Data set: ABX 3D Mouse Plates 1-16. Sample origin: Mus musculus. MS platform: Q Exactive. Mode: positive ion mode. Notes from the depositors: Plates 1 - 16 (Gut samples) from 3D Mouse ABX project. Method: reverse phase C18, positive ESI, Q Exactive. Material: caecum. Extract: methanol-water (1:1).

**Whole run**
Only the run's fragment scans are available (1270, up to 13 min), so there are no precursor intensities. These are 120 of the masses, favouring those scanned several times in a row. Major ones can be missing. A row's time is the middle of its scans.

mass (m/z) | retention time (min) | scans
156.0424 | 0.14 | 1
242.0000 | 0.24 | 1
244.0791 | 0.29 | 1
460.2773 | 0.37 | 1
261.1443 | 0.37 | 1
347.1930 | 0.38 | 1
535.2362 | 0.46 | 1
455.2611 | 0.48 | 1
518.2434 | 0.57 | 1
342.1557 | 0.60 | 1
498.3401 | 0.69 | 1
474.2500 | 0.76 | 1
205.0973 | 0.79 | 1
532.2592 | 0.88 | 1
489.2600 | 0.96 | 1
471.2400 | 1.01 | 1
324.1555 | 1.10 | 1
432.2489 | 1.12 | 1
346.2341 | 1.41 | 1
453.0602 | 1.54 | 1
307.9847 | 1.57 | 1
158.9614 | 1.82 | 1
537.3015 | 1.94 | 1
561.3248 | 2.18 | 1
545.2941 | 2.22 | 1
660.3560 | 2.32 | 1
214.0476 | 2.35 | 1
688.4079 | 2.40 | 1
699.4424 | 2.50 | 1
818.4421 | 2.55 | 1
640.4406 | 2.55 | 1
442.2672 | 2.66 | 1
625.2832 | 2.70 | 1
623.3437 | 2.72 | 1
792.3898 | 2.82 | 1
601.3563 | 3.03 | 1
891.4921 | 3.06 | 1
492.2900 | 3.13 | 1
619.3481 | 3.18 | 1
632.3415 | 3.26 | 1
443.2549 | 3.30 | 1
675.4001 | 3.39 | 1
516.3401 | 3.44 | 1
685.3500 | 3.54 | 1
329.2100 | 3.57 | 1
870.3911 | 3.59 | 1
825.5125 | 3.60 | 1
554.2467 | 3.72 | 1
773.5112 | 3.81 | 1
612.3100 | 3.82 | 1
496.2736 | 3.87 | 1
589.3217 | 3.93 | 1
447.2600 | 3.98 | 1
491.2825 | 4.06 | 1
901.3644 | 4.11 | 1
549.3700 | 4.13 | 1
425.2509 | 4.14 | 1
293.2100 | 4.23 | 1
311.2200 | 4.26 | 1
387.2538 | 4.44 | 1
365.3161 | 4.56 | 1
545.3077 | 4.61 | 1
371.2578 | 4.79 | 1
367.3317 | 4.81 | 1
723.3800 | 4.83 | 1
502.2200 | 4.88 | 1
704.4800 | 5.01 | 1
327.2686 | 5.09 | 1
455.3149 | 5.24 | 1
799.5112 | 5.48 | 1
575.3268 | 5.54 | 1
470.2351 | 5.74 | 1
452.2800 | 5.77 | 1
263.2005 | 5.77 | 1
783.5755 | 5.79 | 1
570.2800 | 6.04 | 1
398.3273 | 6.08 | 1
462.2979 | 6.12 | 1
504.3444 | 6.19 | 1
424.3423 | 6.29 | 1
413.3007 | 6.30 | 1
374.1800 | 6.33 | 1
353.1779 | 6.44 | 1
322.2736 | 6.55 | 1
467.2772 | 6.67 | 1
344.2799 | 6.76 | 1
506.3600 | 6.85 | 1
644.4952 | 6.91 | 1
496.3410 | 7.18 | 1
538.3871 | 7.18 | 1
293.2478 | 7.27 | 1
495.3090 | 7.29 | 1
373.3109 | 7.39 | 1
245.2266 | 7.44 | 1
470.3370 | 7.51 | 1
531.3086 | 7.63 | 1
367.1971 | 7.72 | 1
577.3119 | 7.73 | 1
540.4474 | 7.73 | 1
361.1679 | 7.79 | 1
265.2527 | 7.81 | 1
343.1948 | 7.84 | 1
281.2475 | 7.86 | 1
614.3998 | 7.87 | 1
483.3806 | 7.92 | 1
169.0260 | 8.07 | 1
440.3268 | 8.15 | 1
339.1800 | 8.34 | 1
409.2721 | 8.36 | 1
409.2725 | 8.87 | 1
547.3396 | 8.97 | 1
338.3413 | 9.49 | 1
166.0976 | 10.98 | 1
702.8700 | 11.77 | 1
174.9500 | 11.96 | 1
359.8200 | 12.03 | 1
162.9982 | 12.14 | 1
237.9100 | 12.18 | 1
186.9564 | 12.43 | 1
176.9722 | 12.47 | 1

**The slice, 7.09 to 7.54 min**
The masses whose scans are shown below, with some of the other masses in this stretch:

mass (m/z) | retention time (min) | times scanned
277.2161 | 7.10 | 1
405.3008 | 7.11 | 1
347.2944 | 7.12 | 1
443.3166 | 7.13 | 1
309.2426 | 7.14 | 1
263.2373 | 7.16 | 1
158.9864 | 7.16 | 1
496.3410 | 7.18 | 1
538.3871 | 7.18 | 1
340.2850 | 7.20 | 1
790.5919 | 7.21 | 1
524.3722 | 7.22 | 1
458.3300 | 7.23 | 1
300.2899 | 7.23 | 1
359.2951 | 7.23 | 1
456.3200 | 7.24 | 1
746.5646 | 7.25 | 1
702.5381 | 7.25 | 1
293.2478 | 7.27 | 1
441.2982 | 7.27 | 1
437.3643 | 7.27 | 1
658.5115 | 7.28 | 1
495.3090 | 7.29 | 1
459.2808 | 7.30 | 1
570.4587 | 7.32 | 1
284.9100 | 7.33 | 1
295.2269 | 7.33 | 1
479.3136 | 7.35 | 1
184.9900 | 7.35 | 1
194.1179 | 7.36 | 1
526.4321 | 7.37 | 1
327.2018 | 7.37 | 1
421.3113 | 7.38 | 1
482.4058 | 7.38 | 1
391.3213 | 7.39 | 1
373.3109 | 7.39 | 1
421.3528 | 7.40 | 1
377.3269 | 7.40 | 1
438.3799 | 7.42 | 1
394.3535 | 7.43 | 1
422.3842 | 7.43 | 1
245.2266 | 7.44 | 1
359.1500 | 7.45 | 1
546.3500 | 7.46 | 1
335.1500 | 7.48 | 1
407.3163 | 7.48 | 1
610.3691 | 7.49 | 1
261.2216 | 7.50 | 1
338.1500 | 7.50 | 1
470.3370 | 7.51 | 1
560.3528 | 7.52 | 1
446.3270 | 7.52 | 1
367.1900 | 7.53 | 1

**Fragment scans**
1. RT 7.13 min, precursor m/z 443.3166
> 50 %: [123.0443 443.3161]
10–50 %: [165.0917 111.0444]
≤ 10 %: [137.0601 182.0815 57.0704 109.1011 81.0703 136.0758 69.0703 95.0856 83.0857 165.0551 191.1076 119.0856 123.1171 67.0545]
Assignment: Likely formula C28H42O4 ([M+H]+, ion C28H43O4+). Likely class: Phenols.
Candidates for C28H42O4 [M+H]+, with the chance of each: 5-[16-(3,5-dihydroxyphenyl)hexadecyl]benzene-1,3-diol, Oc1cc(O)cc(CCCCCCCCCCCCCCCCc2cc(O)cc(O)c2)c1 (in silico) (20%); not listed (80%)
Fragment ions: 443.3161 C28H43O4+ precursor; 165.0917 C10H13O2+; 137.0601 C8H9O2+; 123.0443 C7H7O2+; 111.0444 C6H7O2+

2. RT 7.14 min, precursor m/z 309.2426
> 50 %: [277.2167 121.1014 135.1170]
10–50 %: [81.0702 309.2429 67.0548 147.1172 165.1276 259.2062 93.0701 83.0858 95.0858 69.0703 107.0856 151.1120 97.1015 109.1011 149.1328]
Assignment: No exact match. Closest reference: FA 18:1;O methyl ester ([M+H-H2O]+ 295.2632), shifted by +13.9793 (+O -H2). Ion formula C19H33O3+. Reads as CH2 oxidized to a carbonyl. The scaffold is a hypothesis.
Fragment ions: 309.2429 C19H33O3+ precursor; 277.2167 C18H29O2+ (loss of CH4O); 259.2062 C18H27O+; 165.1276 C11H17O+ (loss of C8H16O2); 151.1120 C10H15O+ (loss of C9H18O2); 149.1328 C11H17+ (loss of C8H16O3); 147.1172 C11H15+ (loss of C8H18O3); 135.1170 C10H15+ (loss of C9H18O3); 121.1014 C9H13+ (loss of C10H20O3); 109.1011 C8H13+; 107.0856 C8H11+; 97.1015 C7H13+; 95.0858 C7H11+; 93.0701 C7H9+; 83.0858 C6H11+; 81.0702 C6H9+; 69.0703 C5H9+; 67.0548 C5H7+

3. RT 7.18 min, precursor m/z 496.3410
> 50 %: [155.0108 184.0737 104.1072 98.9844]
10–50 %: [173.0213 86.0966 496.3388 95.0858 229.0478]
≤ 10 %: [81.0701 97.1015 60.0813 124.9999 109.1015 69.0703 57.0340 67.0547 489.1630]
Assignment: Lipid: LPC 16:0 (C24H50NO7P, [M+H]+).
Fragment ions: 496.3388 C24H51NO7P+ precursor; 229.0478 C6H14O7P+; 184.0737 C5H15NO4P+; 173.0213 C3H10O6P+; 155.0108 C3H8O5P+; 124.9999 C2H6O4P+; 109.1015 C8H13+; 104.1072 C5H14NO+; 98.9844 H4O4P+; 97.1015 C7H13+; 95.0858 C7H11+; 86.0966 C5H12N+; 81.0701 C6H9+; 69.0703 C5H9+; 60.0813 C3H10N+

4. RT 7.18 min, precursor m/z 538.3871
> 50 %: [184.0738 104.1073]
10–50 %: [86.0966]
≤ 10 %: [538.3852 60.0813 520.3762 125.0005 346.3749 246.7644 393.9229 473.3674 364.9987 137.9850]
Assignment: LPC 19:0, C27H56NO7P, [M+H]+; lysophosphatidylcholine by its class-specific fragments.
Fragment ions: 538.3852 C27H57NO7P+ precursor; 184.0738 C5H15NO4P+; 104.1073 C5H14NO+; 86.0966 C5H12N+; 60.0813 C3H10N+

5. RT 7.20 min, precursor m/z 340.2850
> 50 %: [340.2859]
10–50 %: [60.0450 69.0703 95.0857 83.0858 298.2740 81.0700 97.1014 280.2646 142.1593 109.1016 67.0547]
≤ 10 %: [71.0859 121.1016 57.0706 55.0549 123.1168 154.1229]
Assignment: Composition C20H38NO3+; not identified further.
Fragment ions: 340.2859 C20H38NO3+ precursor; 298.2740 C18H36NO2+ (loss of C2H2O); 280.2646 C18H34NO+ (loss of C2H4O2); 154.1229 C9H16NO+ (loss of C11H22O2); 142.1593 C9H20N+ (loss of C11H18O3); 123.1168 C9H15+; 121.1016 C9H13+; 109.1016 C8H13+; 97.1014 C7H13+; 95.0857 C7H11+; 83.0858 C6H11+; 81.0700 C6H9+; 71.0859 C5H11+; 69.0703 C5H9+; 67.0547 C5H7+; 60.0450 C2H6NO+; 57.0706 C4H9+; 55.0549 C4H7+

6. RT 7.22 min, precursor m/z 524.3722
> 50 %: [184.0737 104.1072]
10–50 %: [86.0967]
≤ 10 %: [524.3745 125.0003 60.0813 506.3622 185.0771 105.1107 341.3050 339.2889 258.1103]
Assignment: [M+H]+ of LPC 18:0, C26H54NO7P (rule-based lipid annotation).
Fragment ions: 524.3745 C26H55NO7P+ precursor; 506.3622 C26H53NO6P+ (loss of H2O); 184.0737 C5H15NO4P+; 125.0003 C2H6O4P+; 104.1072 C5H14NO+; 86.0967 C5H12N+; 60.0813 C3H10N+

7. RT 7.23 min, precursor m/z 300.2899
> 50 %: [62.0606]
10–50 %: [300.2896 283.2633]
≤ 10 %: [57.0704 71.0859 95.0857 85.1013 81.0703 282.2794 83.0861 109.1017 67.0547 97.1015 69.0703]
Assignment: Level 2: Palmitoylethanolamide | C18H37NO2 | [M+H]+ | C(CC)CCCCCCCCCCCCC(=O)NCCO Branching and double-bond position are not determined by this spectrum. Compound class: Carboximidic acids and derivatives.
Fragment ions: 300.2896 C18H38NO2+ precursor; 283.2633 C18H35O2+ (loss of NH3); 282.2794 C18H36NO+ (loss of H2O); 109.1017 C8H13+; 97.1015 C7H13+; 95.0857 C7H11+; 85.1013 C6H13+; 83.0861 C6H11+; 81.0703 C6H9+; 71.0859 C5H11+; 69.0703 C5H9+; 67.0547 C5H7+; 62.0606 C2H8NO+; 57.0704 C4H9+

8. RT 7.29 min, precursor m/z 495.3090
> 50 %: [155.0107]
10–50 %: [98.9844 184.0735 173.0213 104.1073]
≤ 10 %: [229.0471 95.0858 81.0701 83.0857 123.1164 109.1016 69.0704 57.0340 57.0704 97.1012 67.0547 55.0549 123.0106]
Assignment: Likely formula C24H47O8P ([M+H]+, ion C24H48O8P+). Likely class: Glycerophospholipids.
Fragment ions: 229.0471 C6H14O7P+; 173.0213 C3H10O6P+; 155.0107 C3H8O5P+; 98.9844 H4O4P+; 95.0858 C7H11+; 81.0701 C6H9+

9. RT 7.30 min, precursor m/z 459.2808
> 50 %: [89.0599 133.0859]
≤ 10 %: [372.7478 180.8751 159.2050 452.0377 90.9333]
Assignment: Likely decaethylene glycol, OCCOCCOCCOCCOCCOCCOCCOCCOCCOCCO (C20H42O11, [M+H]+). Likely class: Organooxygen compounds.
Candidates for C20H42O11 [M+H]+, with the chance of each: decaethylene glycol, OCCOCCOCCOCCOCCOCCOCCOCCOCCOCCO (79%); not listed (21%)
Fragment ions: 133.0859 C6H13O3+ (piece *CCOCCOCCO); 89.0599 C4H9O2+ (piece *CCOCCO)

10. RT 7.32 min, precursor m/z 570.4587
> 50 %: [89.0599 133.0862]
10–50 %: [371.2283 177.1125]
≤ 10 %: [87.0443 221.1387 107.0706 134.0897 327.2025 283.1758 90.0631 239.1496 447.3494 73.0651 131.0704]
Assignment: Likely formula C29H60O9 ([M+NH4]+, ion C29H64NO9+). Likely class: Organooxygen compounds.
Candidates for C29H60O9 [M+NH4]+, with the chance of each: CCCCCCCCCCCC(C)OCCOCCOCCOCCOCCOCCOCCOCCO (26%); CCCCCCCCCCCCCOCCOCCOCCOCCOCCOCCOCCOCCO (14%); CCCCCCCCCCC(CC)OCCOCCOCCOCCOCCOCCOCCOCCO (in silico) (4%); CCCCCCC(CCCCCC)OCCOCCOCCOCCOCCOCCOCCOCCO (in silico) (3%); not listed (53%)
Fragment ions: 371.2283 C16H35O9+ (loss of C13H29N); 177.1125 C8H17O4+; 133.0862 C6H13O3+; 89.0599 C4H9O2+; 87.0443 C4H7O2+

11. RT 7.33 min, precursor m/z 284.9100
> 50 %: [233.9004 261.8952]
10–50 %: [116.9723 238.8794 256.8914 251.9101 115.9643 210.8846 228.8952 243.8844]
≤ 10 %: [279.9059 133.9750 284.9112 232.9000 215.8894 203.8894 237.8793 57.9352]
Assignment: Likely inorganic or metal-containing ion.

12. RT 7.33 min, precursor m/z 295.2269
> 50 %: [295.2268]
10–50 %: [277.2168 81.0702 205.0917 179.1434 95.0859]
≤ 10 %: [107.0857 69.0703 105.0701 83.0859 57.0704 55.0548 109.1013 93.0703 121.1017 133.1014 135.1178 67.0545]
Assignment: Composition C18H31O3+; not identified further.
Fragment ions: 295.2268 C18H31O3+ precursor; 277.2168 C18H29O2+ (loss of H2O); 179.1434 C12H19O+ (loss of C6H12O2); 135.1178 C10H15+ (loss of C8H16O3); 133.1014 C10H13+ (loss of C8H18O3); 121.1017 C9H13+ (loss of C9H18O3); 109.1013 C8H13+ (loss of C10H18O3); 107.0857 C8H11+ (loss of C10H20O3); 105.0701 C8H9+ (loss of C10H22O3); 95.0859 C7H11+; 93.0703 C7H9+; 83.0859 C6H11+; 81.0702 C6H9+; 69.0703 C5H9+; 67.0545 C5H7+; 57.0704 C4H9+; 55.0548 C4H7+

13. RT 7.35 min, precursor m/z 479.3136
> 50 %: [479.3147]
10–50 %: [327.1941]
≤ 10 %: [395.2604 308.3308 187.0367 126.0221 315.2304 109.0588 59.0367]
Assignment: Ion formula probably C29H44NaO4+. This scan alone may not settle the call.

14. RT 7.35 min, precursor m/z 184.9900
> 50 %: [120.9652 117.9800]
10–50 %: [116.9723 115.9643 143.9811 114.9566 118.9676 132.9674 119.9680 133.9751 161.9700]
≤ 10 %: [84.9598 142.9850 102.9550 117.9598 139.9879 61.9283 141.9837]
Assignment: Likely inorganic or metal-containing ion.

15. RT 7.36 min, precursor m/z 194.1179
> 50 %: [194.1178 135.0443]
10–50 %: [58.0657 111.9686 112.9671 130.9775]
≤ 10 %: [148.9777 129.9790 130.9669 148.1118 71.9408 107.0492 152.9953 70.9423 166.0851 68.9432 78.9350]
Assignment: Likely formula C11H16NO2 ([M]+, ion C11H16NO2+).
Candidates for C11H16NO2 [M]+, with the chance of each: (4-carboxyphenyl)methyl-trimethylazanium, C[N+](C)(C)Cc1ccc(C(=O)O)cc1 (51%); not listed (49%)
Fragment ions: 194.1178 C11H16NO2+ precursor; 135.0443 C8H7O2+ (loss of C3H9N); 58.0657 C3H8N+ (loss of C8H8O2)

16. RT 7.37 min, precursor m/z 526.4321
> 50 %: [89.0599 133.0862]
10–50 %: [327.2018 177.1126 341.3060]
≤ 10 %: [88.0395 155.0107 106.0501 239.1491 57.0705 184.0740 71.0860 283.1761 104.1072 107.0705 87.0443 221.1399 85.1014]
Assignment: Likely formula C27H56O8 ([M+NH4]+, ion C27H60NO8+). Likely class: Organooxygen compounds.
Candidates for C27H56O8 [M+NH4]+, with the chance of each: CCCCCCCCCCCCCOCCOCCOCCOCCOCCOCCOCCO (19%); CCCCCCCCCCCC(C)OCCOCCOCCOCCOCCOCCOCCO (in silico) (10%); not listed (71%)
Fragment ions: 327.2018 C14H31O8+ (loss of C13H29N)

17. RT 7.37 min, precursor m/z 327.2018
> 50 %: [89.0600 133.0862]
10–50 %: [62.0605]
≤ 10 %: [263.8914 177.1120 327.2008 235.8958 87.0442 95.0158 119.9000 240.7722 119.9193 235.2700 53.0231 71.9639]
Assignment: Best structure, with high confidence: heptaethylene glycol, OCCOCCOCCOCCOCCOCCOCCO (C14H30O8, [M+H]+). Likely class: Organooxygen compounds.
Candidates for C14H30O8 [M+H]+, with the chance of each: heptaethylene glycol, OCCOCCOCCOCCOCCOCCOCCO (95%); not listed (5%)
Fragment ions: 327.2008 C14H31O8+ precursor; 177.1120 C8H17O4+ (piece *CCOCCOCCOCCO); 133.0862 C6H13O3+ (piece *CCOCCOCCO); 89.0600 C4H9O2+ (piece *CCOCCO)

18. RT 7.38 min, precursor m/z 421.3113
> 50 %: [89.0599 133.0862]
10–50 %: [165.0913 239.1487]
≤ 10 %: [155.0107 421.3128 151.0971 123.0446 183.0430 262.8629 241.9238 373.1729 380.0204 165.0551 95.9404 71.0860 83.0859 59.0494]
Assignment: Ion formula probably C29H41O2+. This scan alone may not settle the call.
Candidates, with the chance of each: CC(C)=CCCC(C)=CC=CC(C)=CC=CC1(C)CCc2c(C)c(O)c(C)c(C)c2O1 as [M+H]+ (12%); COc1cc(C)c(OC)c(CC=C(C)CC(O)C=C(C)CCC=C(C)C(O)CC=C(C)C)c1 as [M+H-2H2O]+ (in silico) (3%); not listed (85%)
Fragment ions: 421.3128 C29H41O2+ precursor; 165.0913 C10H13O2+; 123.0446 C7H7O2+

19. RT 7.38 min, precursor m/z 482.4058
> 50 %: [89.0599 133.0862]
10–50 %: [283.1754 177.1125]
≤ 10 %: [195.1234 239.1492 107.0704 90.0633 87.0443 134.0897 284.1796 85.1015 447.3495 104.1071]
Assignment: Likely formula C25H52O7 ([M+NH4]+, ion C25H56NO7+). Likely class: Organooxygen compounds.
Candidates for C25H52O7 [M+NH4]+, with the chance of each: CCCCCCCCCCCCCOCCOCCOCCOCCOCCOCCO (27%); CCCCCCCCCCCC(C)OCCOCCOCCOCCOCCOCCO (in silico) (8%); not listed (65%)
Fragment ions: 283.1754 C12H27O7+ (loss of C13H29N)

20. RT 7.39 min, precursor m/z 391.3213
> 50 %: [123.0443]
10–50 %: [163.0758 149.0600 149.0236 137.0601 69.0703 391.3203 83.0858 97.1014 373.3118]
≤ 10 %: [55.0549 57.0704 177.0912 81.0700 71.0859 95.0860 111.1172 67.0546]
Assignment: Composition C25H43O3+; not identified further. Likely class: Fatty Acyls.
Candidates for C25H42O3 [M+H]+, with the chance of each: 1-(3,5-dihydroxyphenyl)nonadecan-2-one, CCCCCCCCCCCCCCCCCC(=O)Cc1cc(O)cc(O)c1 (10%); OCCCCCCCCCCC=CCCCCCCCc1cc(O)cc(O)c1 (in silico) (3%); not listed (87%)
Fragment ions: 391.3203 C25H43O3+ precursor; 373.3118 C25H41O2+ (loss of H2O); 163.0758 C10H11O2+; 149.0600 C9H9O2+; 137.0601 C8H9O2+; 123.0443 C7H7O2+; 97.1014 C7H13+; 83.0858 C6H11+; 69.0703 C5H9+; 57.0704 C4H9+; 55.0549 C4H7+

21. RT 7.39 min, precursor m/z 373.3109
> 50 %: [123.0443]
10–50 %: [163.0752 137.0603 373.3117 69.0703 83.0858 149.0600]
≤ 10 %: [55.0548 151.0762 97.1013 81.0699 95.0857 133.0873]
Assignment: Composition C25H41O2+; not identified further. This ion alone may not settle the call.
Fragment ions: 373.3117 C25H41O2+ precursor; 163.0752 C10H11O2+; 151.0762 C9H11O2+; 149.0600 C9H9O2+; 137.0603 C8H9O2+; 123.0443 C7H7O2+; 97.1013 C7H13+; 83.0858 C6H11+; 69.0703 C5H9+; 55.0548 C4H7+

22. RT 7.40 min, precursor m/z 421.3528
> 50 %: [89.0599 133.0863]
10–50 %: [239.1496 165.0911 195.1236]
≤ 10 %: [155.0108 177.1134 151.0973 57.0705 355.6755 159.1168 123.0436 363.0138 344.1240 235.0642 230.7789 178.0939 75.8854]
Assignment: Likely formula C23H48O6 ([M+H]+, ion C23H49O6+). Likely class: Organooxygen compounds.
Candidates for C23H48O6 [M+H]+, with the chance of each: 2-[2-[2-[2-(2-tridecoxyethoxy)ethoxy]ethoxy]ethoxy]ethanol, CCCCCCCCCCCCCOCCOCCOCCOCCOCCO (16%); CCCCCCCCCCCC(C)OCCOCCOCCOCCOCCO (in silico) (8%); not listed (76%)
Fragment ions: 239.1496 C10H23O6+ (loss of C13H26); 195.1236 C8H19O5+; 165.0911 C10H13O2+

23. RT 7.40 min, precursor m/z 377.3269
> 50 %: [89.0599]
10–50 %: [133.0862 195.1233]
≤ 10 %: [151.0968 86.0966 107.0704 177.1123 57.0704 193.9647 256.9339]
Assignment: Likely formula C21H44O5 ([M+H]+, ion C21H45O5+). Likely class: Organooxygen compounds.
Candidates for C21H44O5 [M+H]+, with the chance of each: 2-[2-[2-(2-tridecoxyethoxy)ethoxy]ethoxy]ethanol, CCCCCCCCCCCCCOCCOCCOCCOCCO (46%); not listed (54%)
Fragment ions: 195.1233 C8H19O5+ (loss of C13H26); 151.0968 C6H15O4+; 107.0704 C4H11O3+

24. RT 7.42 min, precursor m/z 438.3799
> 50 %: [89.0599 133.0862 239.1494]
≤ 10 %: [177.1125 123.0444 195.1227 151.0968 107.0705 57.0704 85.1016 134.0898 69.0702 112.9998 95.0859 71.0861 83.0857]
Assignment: Appears at about the same time as scan 22, and together they fit one molecule, C23H48O6, as [M+H]+ there and [M+NH4]+ here. That would make the ion C23H52NO6+.
Candidates for C23H48O6 [M+NH4]+, with the chance of each: 2-[2-[2-[2-(2-tridecoxyethoxy)ethoxy]ethoxy]ethoxy]ethanol, CCCCCCCCCCCCCOCCOCCOCCOCCOCCO (20%); CCCCCCCCCCCC(C)OCCOCCOCCOCCOCCO (in silico) (11%); not listed (69%)
Fragment ions: 239.1494 C10H23O6+ (loss of C13H29N); 195.1227 C8H19O5+; 151.0968 C6H15O4+; 123.0444 C7H7O2+

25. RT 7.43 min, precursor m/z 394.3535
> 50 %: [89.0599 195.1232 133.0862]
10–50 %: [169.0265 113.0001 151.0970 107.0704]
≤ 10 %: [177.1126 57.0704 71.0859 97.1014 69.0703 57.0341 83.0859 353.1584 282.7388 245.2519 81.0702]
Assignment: Appears at about the same time as scan 23, and together they fit one molecule, C21H44O5, as [M+H]+ there and [M+NH4]+ here. So this ion is probably C21H48NO5+.
Candidates for C21H44O5 [M+NH4]+, with the chance of each: 2-[2-[2-(2-tridecoxyethoxy)ethoxy]ethoxy]ethanol, CCCCCCCCCCCCCOCCOCCOCCOCCO (13%); 2-[2-[2-(2-tridecan-7-yloxyethoxy)ethoxy]ethoxy]ethanol, CCCCCCC(CCCCCC)OCCOCCOCCOCCO (6%); CCCCCCCCCCCC(C)OCCOCCOCCOCCO (in silico) (4%); not listed (77%)
Fragment ions: 195.1232 C8H19O5+ (loss of C13H29N); 151.0970 C6H15O4+; 107.0704 C4H11O3+; 57.0704 C4H9+

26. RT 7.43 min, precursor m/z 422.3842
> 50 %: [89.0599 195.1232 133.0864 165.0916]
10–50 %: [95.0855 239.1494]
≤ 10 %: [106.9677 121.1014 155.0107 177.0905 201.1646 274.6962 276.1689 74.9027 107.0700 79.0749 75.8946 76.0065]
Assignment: Likely formula C23H48O5 ([M+NH4]+, ion C23H52NO5+). This scan alone may not settle the call.
Candidates for C23H48O5 [M+NH4]+, with the chance of each: 2-[2-[2-(2-pentadecoxyethoxy)ethoxy]ethoxy]ethanol, CCCCCCCCCCCCCCCOCCOCCOCCOCCO (39%); not listed (61%)
Fragment ions: 201.1646 C15H21+; 195.1232 C8H19O5+; 121.1014 C9H13+; 107.0700 C4H11O3+; 95.0855 C7H11+

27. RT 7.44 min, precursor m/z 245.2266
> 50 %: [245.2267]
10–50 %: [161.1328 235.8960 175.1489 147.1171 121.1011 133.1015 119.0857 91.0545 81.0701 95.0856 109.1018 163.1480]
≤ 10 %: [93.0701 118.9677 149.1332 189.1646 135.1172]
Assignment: Precursor loses C4H8 to 189.1646. Small ions: 163.1480 C12H19+, 161.1328 C12H17+, 149.1332 C11H17+, 147.1171 C11H15+, 135.1172 C10H15+, 133.1015 C10H13+, 121.1011 C9H13+, 119.0857 C9H11+, 109.1018 C8H13+, 95.0856 C7H11+, 93.0701 C7H9+, 91.0545 C7H7+, 81.0701 C6H9+. Possible markers: 91.0545 (benzyl or tropylium).

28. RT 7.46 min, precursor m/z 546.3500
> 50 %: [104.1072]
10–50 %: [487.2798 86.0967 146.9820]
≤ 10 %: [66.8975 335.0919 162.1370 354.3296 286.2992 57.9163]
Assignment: A weak lead: LPC 18:0, C26H54NO7P, [M+Na]+.
Fragment ions: 487.2798 C23H45NaO7P+ (loss of C3H9N); 146.9820 C2H5NaO4P+; 104.1072 C5H14NO+; 86.0967 C5H12N+

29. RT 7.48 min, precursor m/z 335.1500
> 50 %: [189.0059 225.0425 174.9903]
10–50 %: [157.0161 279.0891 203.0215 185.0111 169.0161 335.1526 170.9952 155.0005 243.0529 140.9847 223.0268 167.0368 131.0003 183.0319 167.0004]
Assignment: Probably not a sample metabolite as such: nickel adduct ion, NiC16H27N3O+.

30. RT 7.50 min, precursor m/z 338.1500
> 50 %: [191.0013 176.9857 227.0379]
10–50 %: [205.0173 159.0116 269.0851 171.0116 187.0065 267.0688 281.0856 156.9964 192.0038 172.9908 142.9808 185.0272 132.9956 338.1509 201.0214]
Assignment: Not annotated.

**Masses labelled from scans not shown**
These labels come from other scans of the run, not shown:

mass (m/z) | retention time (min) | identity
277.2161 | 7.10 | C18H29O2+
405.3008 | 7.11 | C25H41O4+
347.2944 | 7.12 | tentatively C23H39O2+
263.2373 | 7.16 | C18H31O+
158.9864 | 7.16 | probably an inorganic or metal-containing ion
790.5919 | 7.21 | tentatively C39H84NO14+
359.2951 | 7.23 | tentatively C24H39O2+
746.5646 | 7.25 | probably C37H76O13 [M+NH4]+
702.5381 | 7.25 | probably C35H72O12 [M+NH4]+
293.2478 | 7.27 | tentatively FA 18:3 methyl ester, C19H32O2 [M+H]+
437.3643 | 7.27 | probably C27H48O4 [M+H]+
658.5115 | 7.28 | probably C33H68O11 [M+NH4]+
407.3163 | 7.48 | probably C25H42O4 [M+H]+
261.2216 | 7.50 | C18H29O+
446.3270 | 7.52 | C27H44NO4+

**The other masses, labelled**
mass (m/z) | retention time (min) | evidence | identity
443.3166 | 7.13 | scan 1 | probably C28H42O4 [M+H]+
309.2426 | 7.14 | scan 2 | C19H33O3+
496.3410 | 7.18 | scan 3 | LPC 16:0, C24H50NO7P [M+H]+
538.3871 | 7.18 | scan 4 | LPC 19:0, C27H56NO7P [M+H]+
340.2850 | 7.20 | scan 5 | C20H38NO3+
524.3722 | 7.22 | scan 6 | LPC 18:0, C26H54NO7P [M+H]+
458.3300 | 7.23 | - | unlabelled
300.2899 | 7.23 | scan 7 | putatively Palmitoylethanolamide or an isomer, C18H37NO2 [M+H]+
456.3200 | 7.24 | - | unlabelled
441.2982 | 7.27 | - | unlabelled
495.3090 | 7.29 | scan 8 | probably C24H47O8P [M+H]+
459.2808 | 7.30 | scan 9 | likely decaethylene glycol, C20H42O11 [M+H]+, usually a lab contaminant
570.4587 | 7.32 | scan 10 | probably C29H60O9 [M+NH4]+, in a PEG-type series, so probably a contaminant
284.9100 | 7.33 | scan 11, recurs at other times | probably an inorganic or metal-containing ion (perhaps background, or a peak's tail)
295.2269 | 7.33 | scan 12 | C18H31O3+
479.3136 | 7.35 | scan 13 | tentatively C29H44NaO4+
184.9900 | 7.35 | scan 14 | probably an inorganic or metal-containing ion
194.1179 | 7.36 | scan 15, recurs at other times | probably C11H16NO2 [M]+ (perhaps background, or a peak's tail)
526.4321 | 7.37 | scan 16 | probably C27H56O8 [M+NH4]+, in a PEG-type series, so probably a contaminant
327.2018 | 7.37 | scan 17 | heptaethylene glycol, C14H30O8 [M+H]+, usually a lab contaminant
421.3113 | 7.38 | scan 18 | tentatively C29H41O2+
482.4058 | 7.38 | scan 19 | probably C25H52O7 [M+NH4]+, in a PEG-type series, so probably a contaminant
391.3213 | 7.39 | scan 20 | C25H43O3+
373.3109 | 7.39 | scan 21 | probably C25H41O2+
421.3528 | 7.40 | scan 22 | probably C23H48O6 [M+H]+
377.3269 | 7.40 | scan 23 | probably C21H44O5 [M+H]+
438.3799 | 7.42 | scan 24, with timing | probably [M+NH4]+ of the molecule that gives 421.3528 (C23H48O6)
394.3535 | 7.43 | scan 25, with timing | probably [M+NH4]+ of the molecule that gives 377.3269 (C21H44O5)
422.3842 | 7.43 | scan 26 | probably C23H48O5 [M+NH4]+
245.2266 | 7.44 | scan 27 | unlabelled
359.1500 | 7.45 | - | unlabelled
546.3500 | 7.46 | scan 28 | tentatively LPC 18:0, C26H54NO7P [M+Na]+
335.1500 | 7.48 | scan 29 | probably a nickel adduct ion
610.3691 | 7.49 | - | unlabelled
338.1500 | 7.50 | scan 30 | unlabelled
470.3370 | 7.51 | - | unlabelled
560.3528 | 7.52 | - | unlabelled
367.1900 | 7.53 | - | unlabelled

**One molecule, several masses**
- At 7.40 min, 2 masses probably come from one molecule, C23H48O6: 421.3528 [M+H]+ and 438.3799 [M+NH4]+.
- At 7.40 min, 2 masses probably come from one molecule, C21H44O5: 377.3269 [M+H]+ and 394.3535 [M+NH4]+.